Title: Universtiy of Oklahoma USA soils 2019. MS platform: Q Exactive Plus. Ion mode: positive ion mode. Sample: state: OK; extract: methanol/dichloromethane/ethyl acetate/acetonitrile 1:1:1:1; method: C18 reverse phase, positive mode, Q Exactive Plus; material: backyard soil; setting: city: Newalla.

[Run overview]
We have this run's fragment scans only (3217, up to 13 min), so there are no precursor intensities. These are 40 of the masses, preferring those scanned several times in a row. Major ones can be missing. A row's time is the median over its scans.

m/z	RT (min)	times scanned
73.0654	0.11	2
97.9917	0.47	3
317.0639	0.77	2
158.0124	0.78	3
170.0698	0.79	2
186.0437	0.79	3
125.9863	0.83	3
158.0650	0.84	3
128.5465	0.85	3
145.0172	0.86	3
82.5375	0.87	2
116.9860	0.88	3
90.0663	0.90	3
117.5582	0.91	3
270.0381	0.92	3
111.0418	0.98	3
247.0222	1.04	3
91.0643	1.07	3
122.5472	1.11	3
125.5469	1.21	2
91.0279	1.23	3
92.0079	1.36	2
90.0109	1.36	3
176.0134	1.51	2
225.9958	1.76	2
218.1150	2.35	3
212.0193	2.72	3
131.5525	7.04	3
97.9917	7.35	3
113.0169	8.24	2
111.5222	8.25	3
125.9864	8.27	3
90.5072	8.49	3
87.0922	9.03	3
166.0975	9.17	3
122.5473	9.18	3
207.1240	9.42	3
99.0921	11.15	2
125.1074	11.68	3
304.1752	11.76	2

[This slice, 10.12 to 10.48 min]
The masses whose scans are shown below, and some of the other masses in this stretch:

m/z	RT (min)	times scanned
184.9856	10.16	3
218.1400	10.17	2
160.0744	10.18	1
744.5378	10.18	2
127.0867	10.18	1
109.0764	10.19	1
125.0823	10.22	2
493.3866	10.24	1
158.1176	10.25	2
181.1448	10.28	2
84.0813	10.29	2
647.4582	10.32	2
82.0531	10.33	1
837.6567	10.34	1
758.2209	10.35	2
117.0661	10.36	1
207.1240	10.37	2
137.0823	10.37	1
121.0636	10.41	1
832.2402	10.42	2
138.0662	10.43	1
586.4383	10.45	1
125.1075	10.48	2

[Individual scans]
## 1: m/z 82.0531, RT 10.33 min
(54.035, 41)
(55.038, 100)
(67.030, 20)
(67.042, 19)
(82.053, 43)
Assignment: Low-mass fragments fit 67.030 C3H3N2+, 54.035 C3H4N+. No confident formula. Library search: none.

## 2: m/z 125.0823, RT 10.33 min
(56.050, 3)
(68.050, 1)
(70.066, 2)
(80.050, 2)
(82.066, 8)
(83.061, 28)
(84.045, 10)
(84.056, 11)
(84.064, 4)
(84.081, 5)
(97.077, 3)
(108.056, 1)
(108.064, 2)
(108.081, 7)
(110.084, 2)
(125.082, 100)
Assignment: Low-mass fragments fit 108.081 C7H10N+, 97.077 C5H9N2+, 84.081 C5H10N+, 84.045 C4H6NO+, 83.061 C4H7N2+, 82.066 C5H8N+, 80.050 C5H6N+, 70.066 C4H8N+, 56.050 C3H6N+. No confident formula. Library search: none.

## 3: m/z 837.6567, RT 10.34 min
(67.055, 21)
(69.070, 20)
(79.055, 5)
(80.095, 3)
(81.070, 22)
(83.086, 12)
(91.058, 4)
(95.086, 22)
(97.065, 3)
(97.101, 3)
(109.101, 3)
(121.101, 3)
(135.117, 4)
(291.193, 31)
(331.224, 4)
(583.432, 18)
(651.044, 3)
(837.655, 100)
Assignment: Low-mass fragments fit 135.117 C10H15+, 121.101 C9H13+, 109.101 C8H13+, 97.101 C7H13+, 97.065 C6H9O+, 95.086 C7H11+, 83.086 C6H11+, 81.070 C6H9+, 79.055 C6H7+, 69.070 C5H9+, 67.055 C5H7+. No confident formula. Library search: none.

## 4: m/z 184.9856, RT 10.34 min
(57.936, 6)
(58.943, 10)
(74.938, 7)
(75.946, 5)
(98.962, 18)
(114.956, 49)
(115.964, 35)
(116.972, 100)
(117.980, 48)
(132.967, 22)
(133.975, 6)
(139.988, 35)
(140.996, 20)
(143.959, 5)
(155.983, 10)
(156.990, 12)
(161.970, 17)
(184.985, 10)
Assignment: Reads as inorganic or metal-containing ion.

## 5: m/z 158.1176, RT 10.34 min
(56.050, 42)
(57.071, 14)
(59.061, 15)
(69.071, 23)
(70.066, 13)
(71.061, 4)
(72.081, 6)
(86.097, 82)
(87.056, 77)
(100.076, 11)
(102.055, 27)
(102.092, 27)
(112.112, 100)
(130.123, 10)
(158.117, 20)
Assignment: Ion C8H16NO2+, likely [M+H]+ of C8H15NO2; structure open.
Candidates for C8H15NO2 [M+H]+, with the chance of each: 2-(ethenylamino)-4-methylpentanoic acid, C=CNC(CC(C)C)C(=O)O: 0.13 | 2-methyl-4-(2-methylpropyl)-1,3-oxazolidin-5-one, CC(C)CC1NC(C)OC1=O: 0.04 | something else: 0.83
Peak formulas, by exact mass: m/z 56.050 C3H6N+ | m/z 57.071 C4H9+ | m/z 69.071 C5H9+ (loss of C3H7NO2) | m/z 70.066 C4H8N+ (loss of C4H8O2) | m/z 72.081 C4H10N+ (loss of C4H6O2) | m/z 86.097 C5H12N+ (loss of C3H4O2) | m/z 100.076 C5H10NO+ (loss of C3H6O) | m/z 102.055 C4H8NO2+ (loss of C4H8) | m/z 102.092 C5H12NO+ (loss of C3H4O) | m/z 112.112 C7H14N+ (loss of CH2O2) | m/z 130.123 C7H16NO+ (loss of CO) | m/z 158.117 C8H16NO2+ precursor

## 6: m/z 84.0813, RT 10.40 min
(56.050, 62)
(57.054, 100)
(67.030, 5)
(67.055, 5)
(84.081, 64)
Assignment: Ion C5H10N+, likely [M+H]+ of C5H9N; structure open.

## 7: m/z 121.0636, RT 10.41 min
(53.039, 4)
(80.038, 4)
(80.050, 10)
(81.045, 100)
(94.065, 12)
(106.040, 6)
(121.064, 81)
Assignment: Low-mass fragments fit 81.045 C4H5N2+, 80.050 C5H6N+. No confident formula. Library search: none.

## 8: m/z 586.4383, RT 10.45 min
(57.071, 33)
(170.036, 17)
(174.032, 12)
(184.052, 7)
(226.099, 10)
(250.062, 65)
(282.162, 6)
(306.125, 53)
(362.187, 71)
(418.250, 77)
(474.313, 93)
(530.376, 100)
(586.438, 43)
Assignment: Ion C36H61NO3P+, likely [M+H]+ of C36H60NO3P; structure open. Likely class: Benzene and substituted derivatives.
Candidates for C36H60NO3P [M+H]+, with the chance of each: CCCCN(CCCC)P(=O)(Oc1ccc(C(C)(C)C)cc1C(C)(C)C)Oc1ccc(C(C)(C)C)cc1C(C)(C)C (in silico): 0.11 | CC(C)(C)c1cc(C(C)(C)C)c(OP(N)(=O)Oc2c(C(C)(C)C)cc(C(C)(C)C)cc2C(C)(C)C)c(C(C)(C)C)c1 (in silico): 0.03 | something else: 0.86
Peak formulas, by exact mass: m/z 57.071 C4H9+ | m/z 174.032 C6H9NO3P+ | m/z 250.062 C12H13NO3P+ | m/z 306.125 C16H21NO3P+ | m/z 362.187 C20H29NO3P+ | m/z 418.250 C24H37NO3P+ | m/z 474.313 C28H45NO3P+ | m/z 530.376 C32H53NO3P+ (loss of C4H8) | m/z 586.438 C36H61NO3P+ precursor

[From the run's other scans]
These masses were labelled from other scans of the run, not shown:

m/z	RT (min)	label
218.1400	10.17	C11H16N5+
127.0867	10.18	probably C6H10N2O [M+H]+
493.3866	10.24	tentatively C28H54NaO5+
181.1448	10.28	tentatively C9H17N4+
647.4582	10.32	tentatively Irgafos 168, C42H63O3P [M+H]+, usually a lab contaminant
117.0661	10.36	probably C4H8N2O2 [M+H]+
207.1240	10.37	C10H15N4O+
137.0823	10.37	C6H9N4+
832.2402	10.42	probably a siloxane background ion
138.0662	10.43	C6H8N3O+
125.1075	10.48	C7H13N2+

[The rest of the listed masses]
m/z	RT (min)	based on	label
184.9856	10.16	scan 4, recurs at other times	probably an inorganic or metal-containing ion (perhaps background, or a peak's tail)
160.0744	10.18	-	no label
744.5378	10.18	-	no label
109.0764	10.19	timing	probably [M+H-H2O]+ of the molecule that gives 127.0867 (C6H10N2O)
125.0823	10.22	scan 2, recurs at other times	no label (perhaps background, or a peak's tail)
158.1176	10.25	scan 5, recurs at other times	probably C8H15NO2 [M+H]+ (perhaps background, or a peak's tail)
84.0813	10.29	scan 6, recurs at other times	probably C5H9N [M+H]+ (perhaps background, or a peak's tail)
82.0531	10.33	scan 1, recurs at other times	no label (perhaps background, or a peak's tail)
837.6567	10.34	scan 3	no label
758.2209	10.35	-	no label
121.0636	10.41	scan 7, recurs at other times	no label (perhaps background, or a peak's tail)
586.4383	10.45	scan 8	probably C36H60NO3P [M+H]+

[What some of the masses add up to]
- At 10.18 min, 2 masses probably come from one molecule, C6H10N2O: 127.0867 [M+H]+ and 109.0764 [M+H-H2O]+.